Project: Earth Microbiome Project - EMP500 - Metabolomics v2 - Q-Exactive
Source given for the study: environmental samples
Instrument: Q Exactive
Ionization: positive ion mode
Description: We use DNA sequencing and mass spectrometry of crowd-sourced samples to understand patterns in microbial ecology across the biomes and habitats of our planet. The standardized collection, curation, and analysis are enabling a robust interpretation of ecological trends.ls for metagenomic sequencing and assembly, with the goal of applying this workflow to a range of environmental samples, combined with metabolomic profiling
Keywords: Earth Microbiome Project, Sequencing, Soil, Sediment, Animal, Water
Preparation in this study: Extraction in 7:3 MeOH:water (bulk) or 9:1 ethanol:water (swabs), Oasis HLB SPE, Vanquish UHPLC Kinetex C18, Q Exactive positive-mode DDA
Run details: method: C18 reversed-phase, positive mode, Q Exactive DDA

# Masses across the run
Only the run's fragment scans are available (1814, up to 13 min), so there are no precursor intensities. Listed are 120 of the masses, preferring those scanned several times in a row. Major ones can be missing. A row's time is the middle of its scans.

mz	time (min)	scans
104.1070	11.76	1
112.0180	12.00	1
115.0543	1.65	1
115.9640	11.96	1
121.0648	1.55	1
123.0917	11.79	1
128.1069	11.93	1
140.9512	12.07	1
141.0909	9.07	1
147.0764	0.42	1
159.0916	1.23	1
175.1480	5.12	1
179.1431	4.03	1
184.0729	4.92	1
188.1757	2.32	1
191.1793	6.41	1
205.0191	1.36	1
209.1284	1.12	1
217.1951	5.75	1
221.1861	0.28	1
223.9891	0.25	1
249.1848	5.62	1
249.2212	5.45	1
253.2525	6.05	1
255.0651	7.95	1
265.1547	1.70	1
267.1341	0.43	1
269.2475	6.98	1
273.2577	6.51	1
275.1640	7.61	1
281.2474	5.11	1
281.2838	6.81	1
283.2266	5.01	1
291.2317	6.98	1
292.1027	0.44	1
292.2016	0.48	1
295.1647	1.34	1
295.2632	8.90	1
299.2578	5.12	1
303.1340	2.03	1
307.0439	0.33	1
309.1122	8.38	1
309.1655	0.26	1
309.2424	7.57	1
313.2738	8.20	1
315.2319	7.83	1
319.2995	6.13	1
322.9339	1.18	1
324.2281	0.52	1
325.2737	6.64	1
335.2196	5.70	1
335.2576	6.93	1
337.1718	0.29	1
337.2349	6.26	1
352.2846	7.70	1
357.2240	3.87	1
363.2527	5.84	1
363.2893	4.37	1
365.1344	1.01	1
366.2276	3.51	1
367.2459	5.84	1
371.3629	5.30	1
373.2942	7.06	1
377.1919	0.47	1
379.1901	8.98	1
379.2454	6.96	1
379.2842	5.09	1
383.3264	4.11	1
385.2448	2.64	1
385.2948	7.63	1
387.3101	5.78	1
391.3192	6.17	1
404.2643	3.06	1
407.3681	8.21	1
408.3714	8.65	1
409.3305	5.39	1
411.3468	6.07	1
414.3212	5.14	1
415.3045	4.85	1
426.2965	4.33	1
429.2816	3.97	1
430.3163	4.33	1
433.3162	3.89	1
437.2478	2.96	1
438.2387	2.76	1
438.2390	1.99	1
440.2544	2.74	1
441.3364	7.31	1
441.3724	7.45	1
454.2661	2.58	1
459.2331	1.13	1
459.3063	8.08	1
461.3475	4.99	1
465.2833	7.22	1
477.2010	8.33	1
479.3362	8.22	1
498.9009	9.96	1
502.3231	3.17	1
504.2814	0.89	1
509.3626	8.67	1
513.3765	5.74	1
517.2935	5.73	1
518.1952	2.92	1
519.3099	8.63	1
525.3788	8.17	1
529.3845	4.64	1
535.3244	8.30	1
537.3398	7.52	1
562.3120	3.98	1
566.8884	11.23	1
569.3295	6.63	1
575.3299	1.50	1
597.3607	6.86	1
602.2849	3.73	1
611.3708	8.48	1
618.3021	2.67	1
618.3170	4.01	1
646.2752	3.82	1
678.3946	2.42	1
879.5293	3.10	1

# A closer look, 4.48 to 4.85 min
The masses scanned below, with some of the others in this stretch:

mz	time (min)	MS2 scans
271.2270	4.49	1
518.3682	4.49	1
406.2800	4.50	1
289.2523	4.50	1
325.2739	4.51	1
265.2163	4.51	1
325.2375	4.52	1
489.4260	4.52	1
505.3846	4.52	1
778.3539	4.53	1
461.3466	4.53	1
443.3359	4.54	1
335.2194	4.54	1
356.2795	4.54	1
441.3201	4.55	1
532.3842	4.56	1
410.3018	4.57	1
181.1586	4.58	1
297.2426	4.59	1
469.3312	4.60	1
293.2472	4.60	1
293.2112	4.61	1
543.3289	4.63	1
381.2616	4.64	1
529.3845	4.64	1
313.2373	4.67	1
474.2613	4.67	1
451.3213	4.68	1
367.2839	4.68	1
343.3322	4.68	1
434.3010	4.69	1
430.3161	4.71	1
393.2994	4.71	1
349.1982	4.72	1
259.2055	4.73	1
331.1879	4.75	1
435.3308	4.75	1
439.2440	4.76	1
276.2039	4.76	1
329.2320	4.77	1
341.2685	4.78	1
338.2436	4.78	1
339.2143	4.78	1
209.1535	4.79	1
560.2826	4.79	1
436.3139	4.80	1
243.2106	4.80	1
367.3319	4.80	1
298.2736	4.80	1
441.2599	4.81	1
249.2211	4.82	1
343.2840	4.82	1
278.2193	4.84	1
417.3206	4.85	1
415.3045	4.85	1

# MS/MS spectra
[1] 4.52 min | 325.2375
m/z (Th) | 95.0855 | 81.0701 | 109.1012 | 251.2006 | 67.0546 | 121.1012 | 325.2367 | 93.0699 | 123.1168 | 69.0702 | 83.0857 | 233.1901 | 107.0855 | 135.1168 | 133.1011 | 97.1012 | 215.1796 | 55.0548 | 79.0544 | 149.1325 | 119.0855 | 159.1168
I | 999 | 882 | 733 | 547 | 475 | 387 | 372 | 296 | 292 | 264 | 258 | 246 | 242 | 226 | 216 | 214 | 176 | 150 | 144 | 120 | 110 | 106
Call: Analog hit: FA 18:1;O2 | [M+H-H2O]+ | delta +27.9949 | +CO. That gives C19H33O4+. The link is tentative.
Annotated peaks: 55.0548 C4H7+; 67.0546 C5H7+; 69.0702 C5H9+; 79.0544 C6H7+; 81.0701 C6H9+; 83.0857 C6H11+; 93.0699 C7H9+; 95.0855 C7H11+; 97.1012 C7H13+; 107.0855 C8H11+; 109.1012 C8H13+; 119.0855 C9H11+; 123.1168 C9H15+; 133.1011 C10H13+; 149.1325 C11H17+; 159.1168 C12H15+; 325.2367 C19H33O4+ precursor

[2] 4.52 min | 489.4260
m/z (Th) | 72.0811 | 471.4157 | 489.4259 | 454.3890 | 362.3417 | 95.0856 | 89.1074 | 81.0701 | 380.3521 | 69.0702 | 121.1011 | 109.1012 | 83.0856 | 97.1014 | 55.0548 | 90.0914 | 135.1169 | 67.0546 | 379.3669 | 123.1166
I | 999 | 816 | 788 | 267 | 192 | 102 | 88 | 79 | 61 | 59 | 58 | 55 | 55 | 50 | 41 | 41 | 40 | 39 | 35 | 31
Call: C27H57N2O5+; most likely C27H56N2O5 as [M+H]+. No structure assigned. (p = 0.99). Likely class: Fatty Acyls.
Possible structures for C27H56N2O5 [M+H]+ (probability): NCCCCNC(=O)CCCCCCCCCCCCCCCCCC(O)COCC(O)CO (in silico) 0.11; NCCCCNC(=O)CC(O)CCCCCCCCCCCCCCCCCOCC(O)CO (in silico) 0.03; not listed 0.86
Annotated peaks: 55.0548 C4H7+; 69.0702 C5H9+; 72.0811 C4H10N+; 81.0701 C6H9+; 83.0856 C6H11+; 89.1074 C4H13N2+; 90.0914 C4H12NO+; 95.0856 C7H11+; 97.1014 C7H13+; 109.1012 C8H13+; 362.3417 C24H44NO+; 380.3521 C24H46NO2+; 454.3890 C27H52NO4+; 471.4157 C27H55N2O4+; 489.4259 C27H57N2O5+ precursor

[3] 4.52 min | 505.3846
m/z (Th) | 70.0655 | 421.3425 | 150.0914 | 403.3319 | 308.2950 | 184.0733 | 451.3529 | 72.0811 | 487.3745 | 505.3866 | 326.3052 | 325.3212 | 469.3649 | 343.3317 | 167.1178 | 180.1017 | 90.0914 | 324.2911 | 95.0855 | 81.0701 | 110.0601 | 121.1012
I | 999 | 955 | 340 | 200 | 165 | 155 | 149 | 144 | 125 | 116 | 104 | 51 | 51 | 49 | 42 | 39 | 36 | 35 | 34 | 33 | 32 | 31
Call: Precursor loses H2O to 487.3745, 3 H2O to 451.3529. Tentative formulas, best first: C26H53N2O7+, score 0.77. If right, neutral C26H52N2O7, [M+H]+. If C26H53N2O7+: peaks explained: 487.3745 C26H51N2O6+, 469.3649 C26H49N2O5+, 451.3529 C26H47N2O4+, 421.3425 C25H45N2O3+, 403.3319 C25H43N2O2+, 343.3317 C20H43N2O2+, 326.3052 C20H40NO2+, 325.3212 C20H41N2O+, 308.2950 C20H38NO+, 167.1178 C9H15N2O+, 150.0914 C9H12NO+, 72.0811 C4H10N+, 70.0655 C4H8N+.

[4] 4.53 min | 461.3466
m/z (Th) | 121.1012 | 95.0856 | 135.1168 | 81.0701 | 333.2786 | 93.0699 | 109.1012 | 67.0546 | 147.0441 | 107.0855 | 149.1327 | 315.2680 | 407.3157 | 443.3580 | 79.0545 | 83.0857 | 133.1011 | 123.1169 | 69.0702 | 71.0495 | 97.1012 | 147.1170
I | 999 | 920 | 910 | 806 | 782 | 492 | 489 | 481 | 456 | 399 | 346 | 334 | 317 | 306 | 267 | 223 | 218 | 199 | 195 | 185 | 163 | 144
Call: C25H49O7+; most likely C25H48O7 as [M+H]+. No structure assigned. (p = 0.87).
Annotated peaks: 67.0546 C5H7+; 69.0702 C5H9+; 71.0495 C4H7O+; 79.0545 C6H7+; 81.0701 C6H9+; 83.0857 C6H11+; 93.0699 C7H9+; 95.0856 C7H11+; 97.1012 C7H13+; 107.0855 C8H11+; 109.1012 C8H13+; 123.1169 C9H15+; 133.1011 C10H13+; 147.0441 C9H7O2+; 147.1170 C11H15+; 149.1327 C11H17+; 315.2680 C22H35O+; 333.2786 C22H37O2+; 407.3157 C25H43O4+

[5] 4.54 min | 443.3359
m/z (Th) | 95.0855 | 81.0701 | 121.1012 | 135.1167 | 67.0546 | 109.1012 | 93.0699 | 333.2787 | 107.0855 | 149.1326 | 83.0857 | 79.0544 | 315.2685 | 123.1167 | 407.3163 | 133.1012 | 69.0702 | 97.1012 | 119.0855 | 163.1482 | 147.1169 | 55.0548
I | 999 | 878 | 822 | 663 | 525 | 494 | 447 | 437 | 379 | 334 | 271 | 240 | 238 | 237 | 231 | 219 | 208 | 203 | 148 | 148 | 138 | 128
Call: Elutes with scan 4, and the two masses fit one molecule, C25H48O7, as [M+H]+ there and [M+H-H2O]+ here. The ion is then C25H47O6+.
Annotated peaks: 79.0544 C6H7+; 81.0701 C6H9+; 83.0857 C6H11+; 93.0699 C7H9+; 95.0855 C7H11+; 97.1012 C7H13+; 107.0855 C8H11+; 109.1012 C8H13+; 119.0855 C9H11+; 123.1167 C9H15+; 133.1012 C10H13+; 147.1169 C11H15+; 149.1326 C11H17+; 163.1482 C12H19+; 333.2787 C22H37O2+

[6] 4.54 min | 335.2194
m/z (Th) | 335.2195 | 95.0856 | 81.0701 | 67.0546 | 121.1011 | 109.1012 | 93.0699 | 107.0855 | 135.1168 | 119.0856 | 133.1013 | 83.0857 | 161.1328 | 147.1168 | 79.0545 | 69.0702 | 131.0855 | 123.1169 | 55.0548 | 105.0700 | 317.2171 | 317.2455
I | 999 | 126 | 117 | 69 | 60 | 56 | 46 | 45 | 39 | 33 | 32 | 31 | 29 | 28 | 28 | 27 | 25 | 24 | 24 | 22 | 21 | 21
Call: C18H32NaO4+; most likely C18H32O4 as [M+Na]+. No structure assigned. (p = 0.87).
Annotated peaks: 55.0548 C4H7+; 67.0546 C5H7+; 69.0702 C5H9+; 79.0545 C6H7+; 81.0701 C6H9+; 83.0857 C6H11+; 93.0699 C7H9+; 95.0856 C7H11+; 105.0700 C8H9+; 107.0855 C8H11+; 109.1012 C8H13+; 119.0856 C9H11+; 123.1169 C9H15+; 131.0855 C10H11+; 133.1013 C10H13+; 147.1168 C11H15+; 161.1328 C12H17+; 335.2195 C18H32NaO4+ precursor

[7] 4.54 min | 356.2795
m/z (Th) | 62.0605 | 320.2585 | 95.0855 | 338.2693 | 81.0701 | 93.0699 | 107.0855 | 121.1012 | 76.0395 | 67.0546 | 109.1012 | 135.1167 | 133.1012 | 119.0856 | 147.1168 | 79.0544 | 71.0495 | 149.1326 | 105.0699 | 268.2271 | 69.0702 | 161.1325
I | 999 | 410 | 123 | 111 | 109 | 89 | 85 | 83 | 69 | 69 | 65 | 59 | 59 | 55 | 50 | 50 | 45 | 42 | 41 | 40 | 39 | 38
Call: A weak lead: NAE 18:2;O2, C20H37NO4, [M+H]+. (p = 0.79).
Annotated peaks: 62.0605 C2H8NO+; 67.0546 C5H7+; 71.0495 C4H7O+; 76.0395 C2H6NO2+; 79.0544 C6H7+; 81.0701 C6H9+; 93.0699 C7H9+; 95.0855 C7H11+; 105.0699 C8H9+; 107.0855 C8H11+; 109.1012 C8H13+; 119.0856 C9H11+; 133.1012 C10H13+; 147.1168 C11H15+; 149.1326 C11H17+; 320.2585 C20H34NO2+; 338.2693 C20H36NO3+

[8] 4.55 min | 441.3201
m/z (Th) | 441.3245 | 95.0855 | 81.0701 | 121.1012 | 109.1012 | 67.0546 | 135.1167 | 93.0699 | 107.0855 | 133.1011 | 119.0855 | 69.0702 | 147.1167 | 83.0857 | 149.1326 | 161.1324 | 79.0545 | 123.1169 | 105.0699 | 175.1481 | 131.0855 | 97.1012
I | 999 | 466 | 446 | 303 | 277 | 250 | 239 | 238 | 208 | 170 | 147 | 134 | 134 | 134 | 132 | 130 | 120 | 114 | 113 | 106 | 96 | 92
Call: Tentative formulas, best first: C25H45O6+, score 0.55. If right, neutral C25H44O6, [M+H]+. If C25H45O6+: assigned product ions: 175.1481 C13H19+, 161.1324 C12H17+, 149.1326 C11H17+, 147.1167 C11H15+, 133.1011 C10H13+, 131.0855 C10H11+, 123.1169 C9H15+, 119.0855 C9H11+, 109.1012 C8H13+, 107.0855 C8H11+, 105.0699 C8H9+, 97.1012 C7H13+, 95.0855 C7H11+, 93.0699 C7H9+, 83.0857 C6H11+, 81.0701 C6H9+, 79.0545 C6H7+, 69.0702 C5H9+, 67.0546 C5H7+.

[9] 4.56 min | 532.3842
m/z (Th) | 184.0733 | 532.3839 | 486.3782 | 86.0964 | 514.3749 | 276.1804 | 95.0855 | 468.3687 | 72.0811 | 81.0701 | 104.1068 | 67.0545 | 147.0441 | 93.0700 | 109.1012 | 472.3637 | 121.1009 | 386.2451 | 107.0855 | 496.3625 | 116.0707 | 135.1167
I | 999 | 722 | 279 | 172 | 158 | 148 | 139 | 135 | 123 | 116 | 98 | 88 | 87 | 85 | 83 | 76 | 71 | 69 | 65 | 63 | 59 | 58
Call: Precursor loses CH2O2 to 486.3782, CH2O2 + H2O to 468.3687. Small ions: 116.0707 C5H10NO2+, 109.1012 C8H13+, 107.0855 C8H11+, 104.1068 C5H14NO+, 95.0855 C7H11+, 93.0700 C7H9+, 86.0964 C5H12N+, 81.0701 C6H9+, 72.0811 C4H10N+, 67.0545 C5H7+.

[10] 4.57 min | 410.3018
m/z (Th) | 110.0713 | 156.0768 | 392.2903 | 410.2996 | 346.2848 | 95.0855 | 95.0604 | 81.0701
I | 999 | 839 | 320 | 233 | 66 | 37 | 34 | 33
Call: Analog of C14:0 N-Acyl Histidine (CCCCCCCCCCCCCC(=O)NC(Cc1c[nH]cn1)C(=O)O); mass difference +44.0262, +C2H4O. Formula C22H39N3O4, [M+H]+. The link is tentative.
Annotated peaks: 81.0701 C6H9+; 95.0604 C5H7N2+; 95.0855 C7H11+; 110.0713 C5H8N3+; 156.0768 C6H10N3O2+; 392.2903 C22H38N3O3+; 410.2996 C22H40N3O4+ precursor

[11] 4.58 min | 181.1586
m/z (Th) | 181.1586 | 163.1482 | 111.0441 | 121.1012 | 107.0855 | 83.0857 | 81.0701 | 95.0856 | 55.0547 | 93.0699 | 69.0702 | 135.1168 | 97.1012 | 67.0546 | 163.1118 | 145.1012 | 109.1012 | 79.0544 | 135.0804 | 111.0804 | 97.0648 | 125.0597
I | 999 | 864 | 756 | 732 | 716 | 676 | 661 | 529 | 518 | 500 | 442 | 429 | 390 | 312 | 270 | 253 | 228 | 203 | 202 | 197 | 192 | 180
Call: C12H21O+; most likely C12H20O as [M+H]+. No structure assigned. (p = 0.86).
Annotated peaks: 55.0547 C4H7+; 67.0546 C5H7+; 69.0702 C5H9+; 79.0544 C6H7+; 81.0701 C6H9+; 83.0857 C6H11+; 93.0699 C7H9+; 95.0856 C7H11+; 97.0648 C6H9O+; 97.1012 C7H13+; 107.0855 C8H11+; 109.1012 C8H13+; 111.0804 C7H11O+; 163.1482 C12H19+; 181.1586 C12H21O+ precursor

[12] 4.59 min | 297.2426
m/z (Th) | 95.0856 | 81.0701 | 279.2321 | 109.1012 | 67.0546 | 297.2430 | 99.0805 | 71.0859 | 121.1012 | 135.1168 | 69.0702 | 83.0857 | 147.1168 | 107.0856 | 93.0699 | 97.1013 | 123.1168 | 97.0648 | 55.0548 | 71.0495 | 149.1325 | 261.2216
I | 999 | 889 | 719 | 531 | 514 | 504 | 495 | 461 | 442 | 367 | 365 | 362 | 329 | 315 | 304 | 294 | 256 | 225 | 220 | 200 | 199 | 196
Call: FA 18:2;O, C18H32O3, [M+H]+ (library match). (fatty acid).
Annotated peaks: 55.0548 C4H7+; 67.0546 C5H7+; 69.0702 C5H9+; 71.0495 C4H7O+; 71.0859 C5H11+; 81.0701 C6H9+; 83.0857 C6H11+; 93.0699 C7H9+; 95.0856 C7H11+; 97.0648 C6H9O+; 97.1013 C7H13+; 99.0805 C6H11O+; 107.0856 C8H11+; 109.1012 C8H13+; 123.1168 C9H15+; 147.1168 C11H15+; 149.1325 C11H17+; 261.2216 C18H29O+; 279.2321 C18H31O2+; 297.2430 C18H33O3+ precursor

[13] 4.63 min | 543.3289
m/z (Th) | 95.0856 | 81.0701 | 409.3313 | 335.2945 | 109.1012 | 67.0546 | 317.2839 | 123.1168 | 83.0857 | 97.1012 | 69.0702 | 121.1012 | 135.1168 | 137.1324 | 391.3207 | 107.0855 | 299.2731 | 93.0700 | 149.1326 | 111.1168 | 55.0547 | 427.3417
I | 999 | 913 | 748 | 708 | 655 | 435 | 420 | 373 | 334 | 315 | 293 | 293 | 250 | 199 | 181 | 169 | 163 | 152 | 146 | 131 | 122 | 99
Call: Ion formula probably C30H48NaO7+. This ion alone may not settle the call. (p = 0.85).
Annotated peaks: 55.0547 C4H7+; 67.0546 C5H7+; 69.0702 C5H9+; 81.0701 C6H9+; 83.0857 C6H11+; 93.0700 C7H9+; 95.0856 C7H11+; 97.1012 C7H13+; 107.0855 C8H11+; 109.1012 C8H13+; 111.1168 C8H15+; 123.1168 C9H15+; 137.1324 C10H17+; 149.1326 C11H17+; 299.2731 C22H35+; 317.2839 C22H37O+; 335.2945 C22H39O2+; 391.3207 C25H43O3+; 409.3313 C25H45O4+

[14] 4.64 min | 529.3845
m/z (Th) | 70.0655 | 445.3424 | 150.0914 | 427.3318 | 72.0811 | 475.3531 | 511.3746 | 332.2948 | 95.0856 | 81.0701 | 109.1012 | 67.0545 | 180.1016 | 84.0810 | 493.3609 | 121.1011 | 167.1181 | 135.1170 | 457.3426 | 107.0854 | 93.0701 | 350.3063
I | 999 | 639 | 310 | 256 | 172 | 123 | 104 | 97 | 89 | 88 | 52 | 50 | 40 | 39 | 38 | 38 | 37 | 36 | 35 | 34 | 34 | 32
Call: Ion formula probably C28H53N2O7+. (p = 0.88).
Annotated peaks: 67.0545 C5H7+; 70.0655 C4H8N+; 72.0811 C4H10N+; 81.0701 C6H9+; 95.0856 C7H11+; 109.1012 C8H13+; 150.0914 C9H12NO+; 180.1016 C10H14NO2+; 332.2948 C22H38NO+; 427.3318 C27H43N2O2+; 445.3424 C27H45N2O3+; 475.3531 C28H47N2O4+; 511.3746 C28H51N2O6+

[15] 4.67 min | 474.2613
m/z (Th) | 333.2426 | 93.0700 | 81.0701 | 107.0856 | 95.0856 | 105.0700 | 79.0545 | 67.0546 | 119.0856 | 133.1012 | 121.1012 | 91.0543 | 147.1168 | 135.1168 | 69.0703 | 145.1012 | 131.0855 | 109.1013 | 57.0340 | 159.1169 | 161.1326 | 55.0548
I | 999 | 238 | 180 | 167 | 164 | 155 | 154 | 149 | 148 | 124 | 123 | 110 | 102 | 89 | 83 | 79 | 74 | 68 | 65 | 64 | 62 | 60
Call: Lipid: LPE 18:4 (C23H40NO7P, [M+H]+).
Annotated peaks: 55.0548 C4H7+; 57.0340 C3H5O+; 67.0546 C5H7+; 69.0703 C5H9+; 79.0545 C6H7+; 81.0701 C6H9+; 91.0543 C7H7+; 93.0700 C7H9+; 95.0856 C7H11+; 105.0700 C8H9+; 107.0856 C8H11+; 109.1013 C8H13+; 119.0856 C9H11+; 131.0855 C10H11+; 133.1012 C10H13+; 145.1012 C11H13+; 147.1168 C11H15+; 159.1169 C12H15+; 161.1326 C12H17+; 333.2426 C21H33O3+

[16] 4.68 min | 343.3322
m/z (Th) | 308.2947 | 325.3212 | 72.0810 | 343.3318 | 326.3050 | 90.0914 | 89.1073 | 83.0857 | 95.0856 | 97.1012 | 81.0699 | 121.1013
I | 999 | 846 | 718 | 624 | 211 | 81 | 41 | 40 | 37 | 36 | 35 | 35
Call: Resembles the [M+H]+ spectrum of 3-hydroxylauroyl putrescine (CCCCCCCCCC(O)CC(=O)NCCCCN, m/z 287.2693); the precursor differs by +C4H8. So [M+H]+ of C20H42N2O2. Likely change: C4H8 more (longer chain). The link is tentative.
Annotated peaks: 72.0810 C4H10N+; 81.0699 C6H9+; 83.0857 C6H11+; 89.1073 C4H13N2+; 95.0856 C7H11+; 97.1012 C7H13+; 308.2947 C20H38NO+; 325.3212 C20H41N2O+; 326.3050 C20H40NO2+; 343.3318 C20H43N2O2+ precursor

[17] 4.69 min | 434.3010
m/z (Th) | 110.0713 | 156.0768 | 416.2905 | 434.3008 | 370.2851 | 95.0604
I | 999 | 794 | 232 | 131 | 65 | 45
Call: C24H40N3O4+; most likely C24H39N3O4 as [M+H]+. No structure assigned. (p = 0.97). Likely class: Carboxylic acids and derivatives.
Annotated peaks: 95.0604 C5H7N2+; 110.0713 C5H8N3+; 156.0768 C6H10N3O2+; 370.2851 C23H36N3O+; 416.2905 C24H38N3O3+; 434.3008 C24H40N3O4+ precursor

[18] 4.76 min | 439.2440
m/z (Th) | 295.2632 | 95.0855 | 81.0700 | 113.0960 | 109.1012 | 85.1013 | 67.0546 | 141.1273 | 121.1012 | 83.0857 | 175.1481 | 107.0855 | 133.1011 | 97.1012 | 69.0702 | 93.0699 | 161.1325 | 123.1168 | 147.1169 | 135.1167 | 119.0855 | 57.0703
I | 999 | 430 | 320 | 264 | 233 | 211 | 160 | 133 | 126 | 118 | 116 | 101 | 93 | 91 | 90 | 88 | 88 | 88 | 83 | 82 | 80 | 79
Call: Small ions: 161.1325 C12H17+, 147.1169 C11H15+, 141.1273 C9H17O+, 133.1011 C10H13+, 123.1168 C9H15+, 119.0855 C9H11+, 113.0960 C7H13O+, 109.1012 C8H13+, 107.0855 C8H11+, 97.1012 C7H13+, 95.0855 C7H11+, 93.0699 C7H9+, 85.1013 C6H13+, 83.0857 C6H11+, 81.0700 C6H9+, 69.0702 C5H9+, 67.0546 C5H7+, 57.0703 C4H9+.

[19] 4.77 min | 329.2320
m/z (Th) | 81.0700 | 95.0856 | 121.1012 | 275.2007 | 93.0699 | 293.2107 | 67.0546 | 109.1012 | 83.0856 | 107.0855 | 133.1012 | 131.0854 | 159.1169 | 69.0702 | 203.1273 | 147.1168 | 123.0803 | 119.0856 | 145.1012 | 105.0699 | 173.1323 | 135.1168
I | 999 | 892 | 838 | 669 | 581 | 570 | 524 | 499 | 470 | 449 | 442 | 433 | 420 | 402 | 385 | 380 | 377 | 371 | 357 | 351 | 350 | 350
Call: Ion formula C18H33O5+; adduct and structure open. (p = 1.00).
Annotated peaks: 67.0546 C5H7+; 69.0702 C5H9+; 81.0700 C6H9+; 83.0856 C6H11+; 93.0699 C7H9+; 95.0856 C7H11+; 105.0699 C8H9+; 107.0855 C8H11+; 109.1012 C8H13+; 119.0856 C9H11+; 123.0803 C8H11O+; 131.0854 C10H11+; 133.1012 C10H13+; 145.1012 C11H13+; 147.1168 C11H15+; 159.1169 C12H15+; 173.1323 C13H17+; 203.1273 C10H19O4+; 275.2007 C18H27O2+; 293.2107 C18H29O3+

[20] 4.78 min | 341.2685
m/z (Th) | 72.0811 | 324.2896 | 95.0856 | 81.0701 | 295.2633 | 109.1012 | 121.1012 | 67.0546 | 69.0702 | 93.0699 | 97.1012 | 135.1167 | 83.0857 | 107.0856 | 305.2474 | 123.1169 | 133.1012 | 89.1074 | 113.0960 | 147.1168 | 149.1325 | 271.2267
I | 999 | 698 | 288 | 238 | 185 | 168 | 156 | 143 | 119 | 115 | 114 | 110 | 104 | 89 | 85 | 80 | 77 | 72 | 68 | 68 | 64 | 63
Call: Ion formula probably C20H37O4+. (p = 0.72).
Annotated peaks: 67.0546 C5H7+; 69.0702 C5H9+; 81.0701 C6H9+; 83.0857 C6H11+; 93.0699 C7H9+; 95.0856 C7H11+; 97.1012 C7H13+; 107.0856 C8H11+; 109.1012 C8H13+; 113.0960 C7H13O+; 123.1169 C9H15+; 133.1012 C10H13+; 147.1168 C11H15+; 149.1325 C11H17+; 271.2267 C16H31O3+; 295.2633 C19H35O2+; 305.2474 C20H33O2+

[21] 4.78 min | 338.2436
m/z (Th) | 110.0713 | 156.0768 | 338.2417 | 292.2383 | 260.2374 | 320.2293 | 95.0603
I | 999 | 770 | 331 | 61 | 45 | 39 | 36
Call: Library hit: CCCCCCCCCCCC(=O)NC(Cc1c[nH]cn1)C(=O)O; C18H31N3O3; [M+H]+. Chain, branch and double-bond positions are not determined.
Annotated peaks: 95.0603 C5H7N2+; 110.0713 C5H8N3+; 156.0768 C6H10N3O2+; 292.2383 C17H30N3O+; 338.2417 C18H32N3O3+ precursor

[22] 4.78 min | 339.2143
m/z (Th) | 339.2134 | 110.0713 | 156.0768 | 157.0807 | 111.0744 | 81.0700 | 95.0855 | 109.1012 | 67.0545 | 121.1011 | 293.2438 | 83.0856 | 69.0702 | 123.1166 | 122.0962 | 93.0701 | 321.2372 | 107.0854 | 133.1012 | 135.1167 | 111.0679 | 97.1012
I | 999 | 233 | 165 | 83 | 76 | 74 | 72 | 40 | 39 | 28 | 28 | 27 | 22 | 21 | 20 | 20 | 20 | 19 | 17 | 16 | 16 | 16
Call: Small ions: 156.0768 C6H10N3O2+, 133.1012 C10H13+, 123.1166 C9H15+, 122.0962 C8H12N+, 110.0713 C5H8N3+, 109.1012 C8H13+, 107.0854 C8H11+, 97.1012 C7H13+, 95.0855 C7H11+, 93.0701 C7H9+, 83.0856 C6H11+, 81.0700 C6H9+, 69.0702 C5H9+, 67.0545 C5H7+. Possible markers: 110.0713 (histidine immonium).

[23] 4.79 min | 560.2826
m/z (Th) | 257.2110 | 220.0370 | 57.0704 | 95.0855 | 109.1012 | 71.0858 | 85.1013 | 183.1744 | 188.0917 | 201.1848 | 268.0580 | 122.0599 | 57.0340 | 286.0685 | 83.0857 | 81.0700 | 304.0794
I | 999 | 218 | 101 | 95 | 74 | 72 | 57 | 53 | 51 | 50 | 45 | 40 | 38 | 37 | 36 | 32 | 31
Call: Ion formula probably C28H43NNaO9+. This ion alone may not settle the call. (p = 0.75).
Annotated peaks: 57.0704 C4H9+; 71.0858 C5H11+; 85.1013 C6H13+; 95.0855 C7H11+; 109.1012 C8H13+; 122.0599 C7H8NO+; 183.1744 C12H23O+; 188.0917 C8H14NO4+; 201.1848 C12H25O2+; 257.2110 C15H29O3+; 268.0580 C13H11NNaO4+

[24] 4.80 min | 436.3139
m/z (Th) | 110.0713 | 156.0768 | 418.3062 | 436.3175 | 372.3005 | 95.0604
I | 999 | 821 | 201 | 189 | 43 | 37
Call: Small ions: 156.0768 C6H10N3O2+, 110.0713 C5H8N3+. Possible markers: 110.0713 (histidine immonium).

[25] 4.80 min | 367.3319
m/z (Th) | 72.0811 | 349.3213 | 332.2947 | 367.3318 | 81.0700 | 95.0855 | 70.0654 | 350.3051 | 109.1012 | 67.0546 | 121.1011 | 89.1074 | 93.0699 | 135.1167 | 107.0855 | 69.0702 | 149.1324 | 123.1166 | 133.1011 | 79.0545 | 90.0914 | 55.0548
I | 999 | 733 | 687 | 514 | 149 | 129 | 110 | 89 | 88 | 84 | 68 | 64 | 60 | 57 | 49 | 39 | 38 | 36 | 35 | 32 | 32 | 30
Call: A weak lead: FA 18:2;O amide of putrescine, C22H42N2O2, [M+H]+. (p = 0.79).
Annotated peaks: 67.0546 C5H7+; 70.0654 C4H8N+; 72.0811 C4H10N+; 81.0700 C6H9+; 89.1074 C4H13N2+; 93.0699 C7H9+; 95.0855 C7H11+; 107.0855 C8H11+; 109.1012 C8H13+; 332.2947 C22H38NO+; 349.3213 C22H41N2O+; 350.3051 C22H40NO2+; 367.3318 C22H43N2O2+ precursor

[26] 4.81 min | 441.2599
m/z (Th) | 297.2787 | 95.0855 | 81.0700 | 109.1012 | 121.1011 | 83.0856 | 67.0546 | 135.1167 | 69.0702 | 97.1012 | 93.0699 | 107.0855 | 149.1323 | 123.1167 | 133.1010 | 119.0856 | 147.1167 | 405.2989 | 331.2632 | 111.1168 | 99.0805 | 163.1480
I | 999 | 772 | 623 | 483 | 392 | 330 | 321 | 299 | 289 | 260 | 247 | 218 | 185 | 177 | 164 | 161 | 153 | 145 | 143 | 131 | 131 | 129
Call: Ion formula probably C25H38NaO5+. This ion alone may not settle the call. (p = 0.72).
Annotated peaks: 67.0546 C5H7+; 69.0702 C5H9+; 81.0700 C6H9+; 83.0856 C6H11+; 93.0699 C7H9+; 95.0855 C7H11+; 97.1012 C7H13+; 99.0805 C6H11O+; 107.0855 C8H11+; 109.1012 C8H13+; 111.1168 C8H15+; 119.0856 C9H11+; 123.1167 C9H15+; 133.1010 C10H13+; 147.1167 C11H15+; 149.1323 C11H17+; 163.1480 C12H19+; 331.2632 C22H35O2+

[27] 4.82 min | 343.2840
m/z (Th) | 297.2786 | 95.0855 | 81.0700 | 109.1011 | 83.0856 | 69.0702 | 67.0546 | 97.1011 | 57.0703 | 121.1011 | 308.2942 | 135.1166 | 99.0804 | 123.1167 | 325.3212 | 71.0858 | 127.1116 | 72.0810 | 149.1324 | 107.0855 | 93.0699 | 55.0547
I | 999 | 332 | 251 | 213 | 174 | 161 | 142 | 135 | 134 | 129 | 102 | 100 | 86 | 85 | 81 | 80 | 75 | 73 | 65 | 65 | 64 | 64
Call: C20H39O4+; most likely C20H38O4 as [M+H]+. No structure assigned. (p = 0.90).
Annotated peaks: 55.0547 C4H7+; 57.0703 C4H9+; 67.0546 C5H7+; 69.0702 C5H9+; 71.0858 C5H11+; 81.0700 C6H9+; 83.0856 C6H11+; 93.0699 C7H9+; 95.0855 C7H11+; 97.1011 C7H13+; 99.0804 C6H11O+; 107.0855 C8H11+; 109.1011 C8H13+; 123.1167 C9H15+; 127.1116 C8H15O+; 149.1324 C11H17+; 297.2786 C19H37O2+

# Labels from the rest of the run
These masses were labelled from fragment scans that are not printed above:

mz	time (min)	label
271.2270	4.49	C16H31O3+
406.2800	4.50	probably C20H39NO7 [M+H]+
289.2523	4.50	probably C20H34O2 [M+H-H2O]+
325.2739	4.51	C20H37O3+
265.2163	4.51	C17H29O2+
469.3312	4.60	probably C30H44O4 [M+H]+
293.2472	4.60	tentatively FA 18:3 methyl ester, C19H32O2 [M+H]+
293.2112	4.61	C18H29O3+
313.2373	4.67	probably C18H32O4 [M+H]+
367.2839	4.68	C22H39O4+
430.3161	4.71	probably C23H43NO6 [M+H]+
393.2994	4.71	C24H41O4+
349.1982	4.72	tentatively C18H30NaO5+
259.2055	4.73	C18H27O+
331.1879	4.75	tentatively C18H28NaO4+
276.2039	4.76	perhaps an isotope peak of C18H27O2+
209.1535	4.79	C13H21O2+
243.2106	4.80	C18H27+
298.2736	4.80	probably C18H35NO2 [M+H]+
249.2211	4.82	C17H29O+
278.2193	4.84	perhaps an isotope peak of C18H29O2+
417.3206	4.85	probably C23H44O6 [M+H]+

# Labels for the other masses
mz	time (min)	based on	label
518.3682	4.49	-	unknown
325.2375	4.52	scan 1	C19H33O4+
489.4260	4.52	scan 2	probably C27H56N2O5 [M+H]+
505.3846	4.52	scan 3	unknown
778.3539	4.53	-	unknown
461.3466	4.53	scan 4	probably C25H48O7 [M+H]+
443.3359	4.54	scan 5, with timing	probably [M+H-H2O]+ of the molecule that gives 461.3466 (C25H48O7)
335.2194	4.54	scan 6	probably C18H32O4 [M+Na]+
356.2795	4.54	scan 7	tentatively NAE 18:2;O2, C20H37NO4 [M+H]+
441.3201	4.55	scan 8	unknown
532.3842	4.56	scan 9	unknown
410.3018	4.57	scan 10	probably C22H39N3O4 [M+H]+
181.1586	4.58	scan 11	probably C12H20O [M+H]+
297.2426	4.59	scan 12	putatively FA 18:2;O, C18H32O3 [M+H]+, though it lies in a PEG-type series
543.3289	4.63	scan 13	tentatively C30H48NaO7+
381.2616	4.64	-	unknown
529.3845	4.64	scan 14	tentatively C28H53N2O7+
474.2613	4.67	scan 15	LPE 18:4, C23H40NO7P [M+H]+
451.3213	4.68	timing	probably [M+H-H2O]+ of the molecule that gives 469.3312 (C30H44O4)
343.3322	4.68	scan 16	probably C20H42N2O2 [M+H]+
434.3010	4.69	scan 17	probably C24H39N3O4 [M+H]+
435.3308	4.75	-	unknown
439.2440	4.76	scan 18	unknown
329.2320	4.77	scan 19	C18H33O5+
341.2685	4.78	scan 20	tentatively C20H37O4+, in a PEG-type series, so probably a contaminant
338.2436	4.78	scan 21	putatively CCCCCCCCCCCC(=O)NC(Cc1c[nH]cn1)C(=O)O or an isomer, C18H31N3O3 [M+H]+
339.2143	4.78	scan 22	unknown
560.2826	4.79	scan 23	tentatively C28H43NNaO9+
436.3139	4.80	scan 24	unknown
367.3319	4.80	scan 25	tentatively FA 18:2;O amide of putrescine, C22H42N2O2 [M+H]+
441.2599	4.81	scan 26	tentatively C25H38NaO5+
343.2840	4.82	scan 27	probably C20H38O4 [M+H]+
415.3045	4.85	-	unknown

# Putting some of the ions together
- At 4.53 min, 2 masses probably come from one molecule, C25H48O7: 461.3466 [M+H]+ and 443.3359 [M+H-H2O]+.
- At 4.60 min, 2 masses probably come from one molecule, C30H44O4: 469.3312 [M+H]+ and 451.3213 [M+H-H2O]+.